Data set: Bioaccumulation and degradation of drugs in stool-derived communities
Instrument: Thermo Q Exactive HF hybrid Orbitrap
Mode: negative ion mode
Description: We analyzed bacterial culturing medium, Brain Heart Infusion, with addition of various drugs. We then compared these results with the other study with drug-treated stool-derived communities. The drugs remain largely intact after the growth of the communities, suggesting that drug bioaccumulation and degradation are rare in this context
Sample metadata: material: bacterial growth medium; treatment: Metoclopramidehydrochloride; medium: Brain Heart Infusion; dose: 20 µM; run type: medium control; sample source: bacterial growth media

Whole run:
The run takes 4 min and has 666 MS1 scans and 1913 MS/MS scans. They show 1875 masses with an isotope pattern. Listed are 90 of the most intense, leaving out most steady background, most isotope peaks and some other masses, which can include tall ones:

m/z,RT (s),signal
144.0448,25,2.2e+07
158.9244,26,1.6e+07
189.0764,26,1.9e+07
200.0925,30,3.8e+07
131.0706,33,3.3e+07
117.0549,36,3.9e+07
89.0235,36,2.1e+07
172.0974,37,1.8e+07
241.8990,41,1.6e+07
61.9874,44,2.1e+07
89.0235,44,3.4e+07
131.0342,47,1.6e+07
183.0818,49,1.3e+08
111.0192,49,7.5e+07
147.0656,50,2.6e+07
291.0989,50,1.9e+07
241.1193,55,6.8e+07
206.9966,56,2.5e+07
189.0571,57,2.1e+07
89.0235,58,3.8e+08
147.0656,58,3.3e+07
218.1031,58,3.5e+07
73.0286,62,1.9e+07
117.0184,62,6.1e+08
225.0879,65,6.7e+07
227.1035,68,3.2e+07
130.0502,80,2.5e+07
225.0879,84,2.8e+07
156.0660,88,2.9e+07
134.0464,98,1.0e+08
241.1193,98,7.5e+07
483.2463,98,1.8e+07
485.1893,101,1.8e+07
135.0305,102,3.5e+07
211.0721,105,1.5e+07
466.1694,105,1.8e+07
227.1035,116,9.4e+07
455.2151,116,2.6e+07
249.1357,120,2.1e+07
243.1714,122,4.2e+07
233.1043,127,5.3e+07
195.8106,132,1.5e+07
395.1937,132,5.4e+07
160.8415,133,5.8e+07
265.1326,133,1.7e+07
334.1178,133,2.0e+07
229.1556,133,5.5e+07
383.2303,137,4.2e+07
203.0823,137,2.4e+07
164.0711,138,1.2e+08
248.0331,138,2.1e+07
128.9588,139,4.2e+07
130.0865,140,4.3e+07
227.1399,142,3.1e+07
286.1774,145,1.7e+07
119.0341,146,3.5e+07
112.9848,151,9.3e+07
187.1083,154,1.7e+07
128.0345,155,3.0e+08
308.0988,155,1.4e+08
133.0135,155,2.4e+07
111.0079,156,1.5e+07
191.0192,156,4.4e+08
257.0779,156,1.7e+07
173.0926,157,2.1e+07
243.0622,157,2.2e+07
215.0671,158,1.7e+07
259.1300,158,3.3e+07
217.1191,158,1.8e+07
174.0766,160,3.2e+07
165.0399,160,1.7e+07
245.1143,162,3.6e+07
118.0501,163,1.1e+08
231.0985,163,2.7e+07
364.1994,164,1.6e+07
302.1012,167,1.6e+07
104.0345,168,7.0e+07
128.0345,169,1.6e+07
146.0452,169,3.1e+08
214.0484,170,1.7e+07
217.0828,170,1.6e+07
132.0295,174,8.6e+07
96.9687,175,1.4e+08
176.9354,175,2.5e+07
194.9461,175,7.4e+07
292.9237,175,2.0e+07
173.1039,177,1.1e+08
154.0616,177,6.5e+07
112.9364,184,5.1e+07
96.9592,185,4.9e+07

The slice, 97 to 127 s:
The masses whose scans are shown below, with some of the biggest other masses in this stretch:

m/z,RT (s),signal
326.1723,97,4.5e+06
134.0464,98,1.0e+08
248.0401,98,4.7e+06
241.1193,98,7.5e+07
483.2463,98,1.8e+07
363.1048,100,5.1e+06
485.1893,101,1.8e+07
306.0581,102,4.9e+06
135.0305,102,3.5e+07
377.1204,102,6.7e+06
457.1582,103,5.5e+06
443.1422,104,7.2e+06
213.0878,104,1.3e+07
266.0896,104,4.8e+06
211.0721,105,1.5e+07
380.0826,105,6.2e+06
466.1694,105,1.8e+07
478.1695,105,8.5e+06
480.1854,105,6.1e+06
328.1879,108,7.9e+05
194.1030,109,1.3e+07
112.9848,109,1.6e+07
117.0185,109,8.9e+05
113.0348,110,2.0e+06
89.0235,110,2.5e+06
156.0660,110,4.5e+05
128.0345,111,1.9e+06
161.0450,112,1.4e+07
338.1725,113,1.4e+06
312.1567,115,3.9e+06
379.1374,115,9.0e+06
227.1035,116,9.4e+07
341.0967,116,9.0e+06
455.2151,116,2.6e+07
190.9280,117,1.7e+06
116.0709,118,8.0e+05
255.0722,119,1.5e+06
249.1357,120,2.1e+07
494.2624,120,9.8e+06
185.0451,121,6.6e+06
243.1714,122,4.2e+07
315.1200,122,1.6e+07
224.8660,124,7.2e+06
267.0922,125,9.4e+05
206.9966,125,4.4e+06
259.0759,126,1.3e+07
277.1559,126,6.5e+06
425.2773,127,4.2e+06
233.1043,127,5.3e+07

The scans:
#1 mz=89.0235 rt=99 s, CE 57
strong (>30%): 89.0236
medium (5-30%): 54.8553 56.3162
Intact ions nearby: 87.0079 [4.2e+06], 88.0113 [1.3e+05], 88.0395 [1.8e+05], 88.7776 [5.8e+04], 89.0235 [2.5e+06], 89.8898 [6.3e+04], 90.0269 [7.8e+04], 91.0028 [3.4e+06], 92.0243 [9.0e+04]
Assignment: Ion formula C3H5O3-; adduct and structure open. Possibly formed in the source.

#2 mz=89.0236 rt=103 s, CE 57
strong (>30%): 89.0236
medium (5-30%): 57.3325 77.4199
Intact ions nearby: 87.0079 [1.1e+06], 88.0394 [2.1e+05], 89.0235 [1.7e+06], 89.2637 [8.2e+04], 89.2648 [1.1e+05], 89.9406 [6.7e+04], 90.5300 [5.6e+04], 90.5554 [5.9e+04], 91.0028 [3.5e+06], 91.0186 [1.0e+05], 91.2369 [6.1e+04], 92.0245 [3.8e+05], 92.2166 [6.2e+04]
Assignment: Ion formula C3H5O3-; adduct and structure open. A better scan would help confirm this.

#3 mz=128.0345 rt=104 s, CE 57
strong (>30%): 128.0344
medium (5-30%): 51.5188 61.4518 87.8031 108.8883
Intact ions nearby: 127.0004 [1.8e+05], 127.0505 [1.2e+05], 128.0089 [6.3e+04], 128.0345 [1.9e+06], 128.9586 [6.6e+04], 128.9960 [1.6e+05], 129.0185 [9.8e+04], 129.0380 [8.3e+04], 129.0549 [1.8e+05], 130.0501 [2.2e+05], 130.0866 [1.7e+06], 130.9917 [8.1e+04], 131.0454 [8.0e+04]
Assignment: Ion formula C5H6NO3-; adduct and structure open. A better scan would help confirm this.

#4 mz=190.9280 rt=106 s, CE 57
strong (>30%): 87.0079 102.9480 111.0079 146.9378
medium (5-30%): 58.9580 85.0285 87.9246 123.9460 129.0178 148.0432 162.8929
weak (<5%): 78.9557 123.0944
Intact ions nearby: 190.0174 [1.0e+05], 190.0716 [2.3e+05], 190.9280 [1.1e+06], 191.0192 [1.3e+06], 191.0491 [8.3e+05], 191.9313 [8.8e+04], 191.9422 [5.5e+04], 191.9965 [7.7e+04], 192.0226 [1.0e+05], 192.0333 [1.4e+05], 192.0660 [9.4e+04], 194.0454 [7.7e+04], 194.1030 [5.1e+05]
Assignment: Likely inorganic or metal-containing ion. The spectrum may be mixed.

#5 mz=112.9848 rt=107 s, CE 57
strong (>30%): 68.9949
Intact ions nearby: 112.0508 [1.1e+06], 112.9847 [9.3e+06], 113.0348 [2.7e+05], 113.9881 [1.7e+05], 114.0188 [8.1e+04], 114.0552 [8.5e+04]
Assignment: [M-H]- of C2HF3O2, probably Trifluoroacetic acid, O=C(O)C(F)(F)F. Likely class: Carboxylic acids and derivatives. A better scan would help confirm this.
Peaks:
  68.9949 CF3- loss of CO2
Structure candidates for C2HF3O2 [M-H]-, most likely first:
  Trifluoroacetic acid, O=C(O)C(F)(F)F 77%
  something else 23%

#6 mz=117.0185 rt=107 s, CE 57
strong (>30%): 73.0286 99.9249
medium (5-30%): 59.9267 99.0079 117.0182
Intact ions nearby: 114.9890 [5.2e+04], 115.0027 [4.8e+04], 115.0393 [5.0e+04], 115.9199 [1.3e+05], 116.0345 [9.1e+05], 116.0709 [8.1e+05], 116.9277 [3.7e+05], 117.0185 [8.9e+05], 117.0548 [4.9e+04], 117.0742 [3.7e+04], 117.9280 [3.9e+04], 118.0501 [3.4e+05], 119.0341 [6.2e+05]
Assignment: [M-H]- of C4H6O4, probably Succinic acid, O=C(O)CCC(=O)O.
Peaks:
  73.0286 C3H5O2- loss of CO2
  99.0079 C4H3O3- loss of H2O
  117.0182 C4H5O4- precursor
Structure candidates for C4H6O4 [M-H]-, most likely first:
  Succinic acid, O=C(O)CCC(=O)O 75%
  something else 25%

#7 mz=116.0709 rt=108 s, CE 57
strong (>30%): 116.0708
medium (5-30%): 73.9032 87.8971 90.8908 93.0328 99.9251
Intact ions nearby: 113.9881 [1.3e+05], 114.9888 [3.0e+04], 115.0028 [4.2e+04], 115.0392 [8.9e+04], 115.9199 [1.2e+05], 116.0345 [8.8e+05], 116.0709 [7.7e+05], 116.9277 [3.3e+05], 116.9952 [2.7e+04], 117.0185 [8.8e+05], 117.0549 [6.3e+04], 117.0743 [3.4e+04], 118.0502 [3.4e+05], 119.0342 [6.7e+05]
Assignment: Tentative composition C5H10NO2-. The spectrum may be mixed.

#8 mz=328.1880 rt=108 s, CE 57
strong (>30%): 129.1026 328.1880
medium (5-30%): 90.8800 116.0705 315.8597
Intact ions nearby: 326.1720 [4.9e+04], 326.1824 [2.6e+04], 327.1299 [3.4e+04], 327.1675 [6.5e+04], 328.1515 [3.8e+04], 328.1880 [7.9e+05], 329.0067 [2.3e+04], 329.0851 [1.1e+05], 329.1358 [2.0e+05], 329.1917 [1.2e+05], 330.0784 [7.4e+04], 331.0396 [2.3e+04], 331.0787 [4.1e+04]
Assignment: Tentative composition C15H26N3O5-.
Peaks:
  116.0705 C5H10NO2-
  129.1026 C6H13N2O-
  328.1880 C15H26N3O5- precursor

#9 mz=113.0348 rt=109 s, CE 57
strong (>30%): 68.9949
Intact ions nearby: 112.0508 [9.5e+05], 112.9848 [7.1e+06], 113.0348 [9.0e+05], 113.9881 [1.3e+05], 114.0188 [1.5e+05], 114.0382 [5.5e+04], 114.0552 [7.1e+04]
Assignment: Ion formula C4H5N2O2-; adduct and structure open. Possibly formed in the source. Some main peaks are unassigned, so the spectrum may be mixed. The spectrum may be mixed.

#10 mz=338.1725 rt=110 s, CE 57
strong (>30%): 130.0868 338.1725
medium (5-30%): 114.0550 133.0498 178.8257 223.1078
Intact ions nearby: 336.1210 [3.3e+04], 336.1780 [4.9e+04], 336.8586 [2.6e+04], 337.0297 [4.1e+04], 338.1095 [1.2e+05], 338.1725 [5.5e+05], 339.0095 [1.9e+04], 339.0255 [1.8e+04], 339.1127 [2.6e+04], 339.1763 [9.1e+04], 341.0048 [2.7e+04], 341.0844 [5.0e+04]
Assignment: C16H24N3O5-; most likely C16H25N3O5 as [M-H]-. No structure assigned. A better scan would help confirm this.
Peaks:
  114.0550 C5H8NO2-
  130.0868 C6H12NO2-
  133.0498 C5H9O4-
  223.1078 C11H15N2O3-
  338.1725 C16H24N3O5- precursor
Structure candidates for C16H25N3O5 [M-H]-, most likely first:
  CCC(C)C(NC(=O)C1CCCN1C(=O)C1CCC(=O)N1)C(=O)O (in silico) 6%
  CC(C)CC(NC(=O)C1CCCN1C(=O)C1CCC(=O)N1)C(=O)O (in silico) 4%
  something else 90%

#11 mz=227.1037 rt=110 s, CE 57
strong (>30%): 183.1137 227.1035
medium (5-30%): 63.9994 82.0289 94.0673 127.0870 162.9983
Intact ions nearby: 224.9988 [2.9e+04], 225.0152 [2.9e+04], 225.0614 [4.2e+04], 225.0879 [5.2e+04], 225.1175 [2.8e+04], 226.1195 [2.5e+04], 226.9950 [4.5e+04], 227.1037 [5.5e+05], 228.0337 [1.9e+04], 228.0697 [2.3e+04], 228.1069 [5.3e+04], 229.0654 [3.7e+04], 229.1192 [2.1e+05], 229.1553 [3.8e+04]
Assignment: Likely Pyroglutamylvaline, CC(C)C(NC(=O)C1CCC(=O)N1)C(=O)O or a close isomer (C10H16N2O4, [M-H]-). Likely class: Carboxylic acids and derivatives.
Peaks:
  82.0289 C4H4NO-
  127.0870 C6H11N2O-
  183.1137 C9H15N2O2- loss of CO2
  227.1035 C10H15N2O4- precursor

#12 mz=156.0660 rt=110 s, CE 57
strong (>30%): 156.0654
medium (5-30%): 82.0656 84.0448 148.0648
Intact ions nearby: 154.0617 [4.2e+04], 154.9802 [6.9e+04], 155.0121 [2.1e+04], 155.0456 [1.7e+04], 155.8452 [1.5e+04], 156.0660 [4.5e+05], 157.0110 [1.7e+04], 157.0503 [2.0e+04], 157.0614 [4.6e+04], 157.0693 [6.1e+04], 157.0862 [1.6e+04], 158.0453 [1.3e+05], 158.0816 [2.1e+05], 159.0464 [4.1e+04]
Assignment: C7H10NO3-; most likely C7H11NO3 as [M-H]-. No structure assigned.
Peaks:
  82.0656 C5H8N- loss of C2H2O3
  84.0448 C4H6NO- loss of C3H4O2
  156.0654 C7H10NO3- precursor
Structure candidates for C7H11NO3 [M-H]-, most likely first:
  3-[(2R,4R)-4-methyl-1,3-oxazolidin-2-yl]prop-2-enoic acid, CC1COC(C=CC(=O)O)N1 9%
  3-(cyclopropanecarbonylamino)propanoic acid, O=C(O)CCNC(=O)C1CC1 4%
  something else 87%

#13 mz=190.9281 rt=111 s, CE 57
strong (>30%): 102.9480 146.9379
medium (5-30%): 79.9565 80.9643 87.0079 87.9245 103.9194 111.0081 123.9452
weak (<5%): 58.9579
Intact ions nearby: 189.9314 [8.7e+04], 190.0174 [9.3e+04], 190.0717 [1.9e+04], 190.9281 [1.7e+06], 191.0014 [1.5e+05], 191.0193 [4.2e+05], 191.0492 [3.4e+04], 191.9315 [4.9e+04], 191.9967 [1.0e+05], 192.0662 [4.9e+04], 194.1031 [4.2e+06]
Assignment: Likely inorganic or metal-containing ion.

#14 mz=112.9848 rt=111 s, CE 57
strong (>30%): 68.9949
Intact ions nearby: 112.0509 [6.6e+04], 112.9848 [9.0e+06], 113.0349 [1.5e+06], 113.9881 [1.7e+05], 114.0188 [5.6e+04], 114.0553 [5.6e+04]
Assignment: [M-H]- of C2HF3O2, probably Trifluoroacetic acid, O=C(O)C(F)(F)F. Likely class: Carboxylic acids and derivatives. A better scan would help confirm this.
Peaks:
  68.9949 CF3- loss of CO2
Structure candidates for C2HF3O2 [M-H]-, most likely first:
  Trifluoroacetic acid, O=C(O)C(F)(F)F 77%
  something else 23%

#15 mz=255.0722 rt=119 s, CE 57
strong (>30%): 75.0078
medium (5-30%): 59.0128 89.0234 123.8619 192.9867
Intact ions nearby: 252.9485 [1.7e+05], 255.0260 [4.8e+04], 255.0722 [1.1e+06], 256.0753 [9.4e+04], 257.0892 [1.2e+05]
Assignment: Ion formula C8H15O9-; adduct and structure open.
Peaks:
  59.0128 C2H3O2-
  75.0078 C2H3O3-
  89.0234 C3H5O3-
Structure candidates, most likely first:
  2,3,4,5,6,7,8-heptahydroxyoctanoic acid, O=C(O)C(O)C(O)C(O)C(O)C(O)C(O)CO as [M-H]- 8%
  Gluconic acid, O=C(O)C(O)C(O)C(O)C(O)CO as [M+CH3COO]- 5%
  something else 87%

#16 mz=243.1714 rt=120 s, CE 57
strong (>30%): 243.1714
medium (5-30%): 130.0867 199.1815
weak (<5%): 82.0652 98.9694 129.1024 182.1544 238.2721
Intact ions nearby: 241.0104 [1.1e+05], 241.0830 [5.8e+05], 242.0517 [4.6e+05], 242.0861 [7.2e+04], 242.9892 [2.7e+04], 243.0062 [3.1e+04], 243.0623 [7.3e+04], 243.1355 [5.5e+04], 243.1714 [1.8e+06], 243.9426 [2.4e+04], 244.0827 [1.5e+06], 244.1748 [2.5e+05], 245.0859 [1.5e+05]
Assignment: Ion formula C12H23N2O3-; adduct and structure open. Likely class: Carboxylic acids and derivatives.
Peaks:
  82.0652 C5H8N-
  129.1024 C6H13N2O-
  130.0867 C6H12NO2-
  182.1544 C11H20NO- loss of CH3NO2
  199.1815 C11H23N2O- loss of CO2
  243.1714 C12H23N2O3- precursor

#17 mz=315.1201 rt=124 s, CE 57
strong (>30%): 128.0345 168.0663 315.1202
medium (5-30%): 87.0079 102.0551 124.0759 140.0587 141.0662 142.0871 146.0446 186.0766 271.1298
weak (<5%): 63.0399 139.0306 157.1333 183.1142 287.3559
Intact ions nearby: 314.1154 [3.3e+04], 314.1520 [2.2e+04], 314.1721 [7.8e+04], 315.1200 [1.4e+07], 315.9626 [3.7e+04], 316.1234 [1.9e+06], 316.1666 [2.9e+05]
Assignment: Ion formula C13H19N2O7-; adduct and structure open. Likely class: Carboxylic acids and derivatives.
Peaks:
  87.0079 C3H3O3-
  102.0551 C4H8NO2-
  124.0759 C7H10NO-
  128.0345 C5H6NO3-
  141.0662 C6H9N2O2-
  142.0871 C7H12NO2-
  146.0446 C5H8NO4-
  168.0663 C8H10NO3-
  183.1142 C9H15N2O2-
  186.0766 C8H12NO4-
  271.1298 C12H19N2O5- loss of CO2
  315.1202 C13H19N2O7- precursor

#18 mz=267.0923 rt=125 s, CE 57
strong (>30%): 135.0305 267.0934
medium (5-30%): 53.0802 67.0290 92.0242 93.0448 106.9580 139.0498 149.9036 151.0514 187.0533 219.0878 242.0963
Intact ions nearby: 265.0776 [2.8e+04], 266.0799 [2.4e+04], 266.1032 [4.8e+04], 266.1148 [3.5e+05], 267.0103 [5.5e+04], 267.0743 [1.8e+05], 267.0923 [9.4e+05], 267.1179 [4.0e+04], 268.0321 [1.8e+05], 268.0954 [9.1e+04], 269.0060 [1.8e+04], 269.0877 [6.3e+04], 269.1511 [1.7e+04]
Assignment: Tentative composition C11H15N4O2S-.
Peaks:
  67.0290 C3H3N2-
  92.0242 C4H2N3-
  93.0448 C5H5N2-
  135.0305 C5H3N4O-
  139.0498 C6H7N2O2-
  151.0514 C7H7N2O2-
  187.0533 C7H11N2O2S- loss of C4H4N2
  219.0878 C10H11N4O2- loss of CH4S
  267.0934 C11H15N4O2S- precursor
Structure candidates for C11H16N4O2S [M-H]-, most likely first:
  CSCCC1NC(=O)C(Cc2cnc[nH]2)NC1=O (in silico) 14%
  something else 86%

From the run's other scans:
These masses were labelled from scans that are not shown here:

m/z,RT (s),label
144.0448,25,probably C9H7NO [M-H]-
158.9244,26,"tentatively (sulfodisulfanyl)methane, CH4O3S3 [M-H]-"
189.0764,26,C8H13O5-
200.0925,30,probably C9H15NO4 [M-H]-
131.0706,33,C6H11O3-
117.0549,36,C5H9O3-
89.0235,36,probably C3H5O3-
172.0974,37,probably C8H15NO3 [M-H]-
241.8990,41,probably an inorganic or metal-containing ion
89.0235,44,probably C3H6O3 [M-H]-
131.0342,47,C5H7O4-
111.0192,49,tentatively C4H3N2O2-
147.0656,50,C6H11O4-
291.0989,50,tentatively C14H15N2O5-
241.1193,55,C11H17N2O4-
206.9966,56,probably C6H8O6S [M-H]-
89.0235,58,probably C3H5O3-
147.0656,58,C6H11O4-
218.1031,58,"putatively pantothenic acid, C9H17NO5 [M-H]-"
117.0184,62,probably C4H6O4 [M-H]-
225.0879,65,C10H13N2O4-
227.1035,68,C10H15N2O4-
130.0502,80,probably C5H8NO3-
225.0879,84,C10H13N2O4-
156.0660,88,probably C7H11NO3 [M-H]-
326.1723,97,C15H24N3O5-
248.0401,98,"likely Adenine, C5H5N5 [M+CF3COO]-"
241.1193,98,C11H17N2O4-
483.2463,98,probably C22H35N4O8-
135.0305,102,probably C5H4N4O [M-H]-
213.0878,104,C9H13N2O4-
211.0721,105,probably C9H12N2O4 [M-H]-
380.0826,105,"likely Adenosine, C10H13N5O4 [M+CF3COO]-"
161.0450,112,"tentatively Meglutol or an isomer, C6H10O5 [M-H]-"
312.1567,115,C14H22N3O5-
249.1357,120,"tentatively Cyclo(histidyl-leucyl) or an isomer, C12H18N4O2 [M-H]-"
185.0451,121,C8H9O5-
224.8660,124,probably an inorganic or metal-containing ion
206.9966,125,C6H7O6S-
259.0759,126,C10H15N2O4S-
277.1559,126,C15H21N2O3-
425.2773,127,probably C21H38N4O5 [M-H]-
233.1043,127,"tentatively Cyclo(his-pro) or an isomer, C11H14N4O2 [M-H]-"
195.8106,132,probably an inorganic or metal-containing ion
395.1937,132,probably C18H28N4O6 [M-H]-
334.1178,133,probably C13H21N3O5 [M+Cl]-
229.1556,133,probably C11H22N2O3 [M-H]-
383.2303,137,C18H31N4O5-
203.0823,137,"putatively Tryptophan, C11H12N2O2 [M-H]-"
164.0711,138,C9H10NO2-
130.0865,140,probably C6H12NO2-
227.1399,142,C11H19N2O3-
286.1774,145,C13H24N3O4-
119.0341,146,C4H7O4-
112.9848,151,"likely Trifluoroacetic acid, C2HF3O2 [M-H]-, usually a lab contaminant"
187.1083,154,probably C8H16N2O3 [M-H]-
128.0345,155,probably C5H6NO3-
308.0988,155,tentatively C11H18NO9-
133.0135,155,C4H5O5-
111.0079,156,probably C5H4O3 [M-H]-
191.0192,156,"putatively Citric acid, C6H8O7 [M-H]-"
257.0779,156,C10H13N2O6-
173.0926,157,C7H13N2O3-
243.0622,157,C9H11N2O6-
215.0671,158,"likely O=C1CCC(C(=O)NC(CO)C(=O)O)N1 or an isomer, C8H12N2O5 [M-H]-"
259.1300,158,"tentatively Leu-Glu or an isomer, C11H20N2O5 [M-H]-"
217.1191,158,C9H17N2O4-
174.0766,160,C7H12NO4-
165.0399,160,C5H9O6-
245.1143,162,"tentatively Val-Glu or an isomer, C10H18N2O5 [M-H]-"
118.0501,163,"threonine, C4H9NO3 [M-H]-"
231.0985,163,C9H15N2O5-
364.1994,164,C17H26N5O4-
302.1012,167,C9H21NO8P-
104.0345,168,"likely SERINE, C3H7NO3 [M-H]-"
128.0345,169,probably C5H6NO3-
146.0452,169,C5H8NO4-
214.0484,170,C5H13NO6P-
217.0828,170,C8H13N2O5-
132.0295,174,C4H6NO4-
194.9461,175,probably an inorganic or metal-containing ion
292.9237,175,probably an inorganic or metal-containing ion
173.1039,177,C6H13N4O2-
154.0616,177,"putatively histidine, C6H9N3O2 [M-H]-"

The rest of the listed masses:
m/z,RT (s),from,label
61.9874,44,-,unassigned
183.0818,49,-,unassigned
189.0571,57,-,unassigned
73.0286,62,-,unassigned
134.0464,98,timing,probably [M-H]- of the molecule that gives 248.0401 (likely Adenine)
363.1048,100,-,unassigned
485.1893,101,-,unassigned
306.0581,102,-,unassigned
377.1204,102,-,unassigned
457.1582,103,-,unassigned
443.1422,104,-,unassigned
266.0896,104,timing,probably [M-H]- of the molecule that gives 380.0826 (likely Adenosine)
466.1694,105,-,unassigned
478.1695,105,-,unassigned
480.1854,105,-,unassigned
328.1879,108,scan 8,tentatively C15H26N3O5-
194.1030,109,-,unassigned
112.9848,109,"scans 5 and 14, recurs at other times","likely Trifluoroacetic acid, C2HF3O2 [M-H]-, usually a lab contaminant (perhaps background, or a peak's tail)"
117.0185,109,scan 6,"likely Succinic acid, C4H6O4 [M-H]-"
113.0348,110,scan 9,probably C4H5N2O2- (the spectrum may be mixed)
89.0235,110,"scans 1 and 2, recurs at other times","probably C3H5O3- (perhaps background, or a peak's tail)"
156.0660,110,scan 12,probably C7H11NO3 [M-H]-
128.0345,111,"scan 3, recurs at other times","probably C5H6NO3- (perhaps background, or a peak's tail)"
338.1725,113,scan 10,probably C16H25N3O5 [M-H]-
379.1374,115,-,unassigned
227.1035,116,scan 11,"likely Pyroglutamylvaline or an isomer, C10H16N2O4 [M-H]-"
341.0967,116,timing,probably [M+CF3COO]- of the molecule that gives 227.1035 (likely Pyroglutamylvaline or an isomer)
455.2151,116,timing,probably [2M-H]- of the molecule that gives 227.1035 (likely Pyroglutamylvaline or an isomer)
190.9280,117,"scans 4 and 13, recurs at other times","probably an inorganic or metal-containing ion (perhaps background, or a peak's tail)"
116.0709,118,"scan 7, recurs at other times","tentatively C5H10NO2- (the spectrum may be mixed) (perhaps background, or a peak's tail)"
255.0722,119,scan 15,C8H15O9-
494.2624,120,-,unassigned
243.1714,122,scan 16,C12H23N2O3-
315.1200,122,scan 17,C13H19N2O7-
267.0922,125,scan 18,tentatively C11H15N4O2S-
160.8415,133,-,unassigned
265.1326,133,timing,probably [M+Cl]- of the molecule that gives 229.1556 (C11H22N2O3)
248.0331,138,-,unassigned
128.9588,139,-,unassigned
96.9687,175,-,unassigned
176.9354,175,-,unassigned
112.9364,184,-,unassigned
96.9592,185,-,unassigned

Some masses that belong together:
- At 98 s, 2 masses probably come from one molecule, likely Adenine (C5H5N5): 248.0401 [M+CF3COO]- and 134.0464 [M-H]-.
- At 105 s, 2 masses probably come from one molecule, likely Adenosine (C10H13N5O4): 380.0826 [M+CF3COO]- and 266.0896 [M-H]-.
- At 116 s, 3 masses probably come from one molecule, likely Pyroglutamylvaline or an isomer (C10H16N2O4): 227.1035 [M-H]-, 341.0967 [M+CF3COO]- and 455.2151 [2M-H]-.
- At 133 s, 2 masses probably come from one molecule, C11H22N2O3: 229.1556 [M-H]- and 265.1326 [M+Cl]-.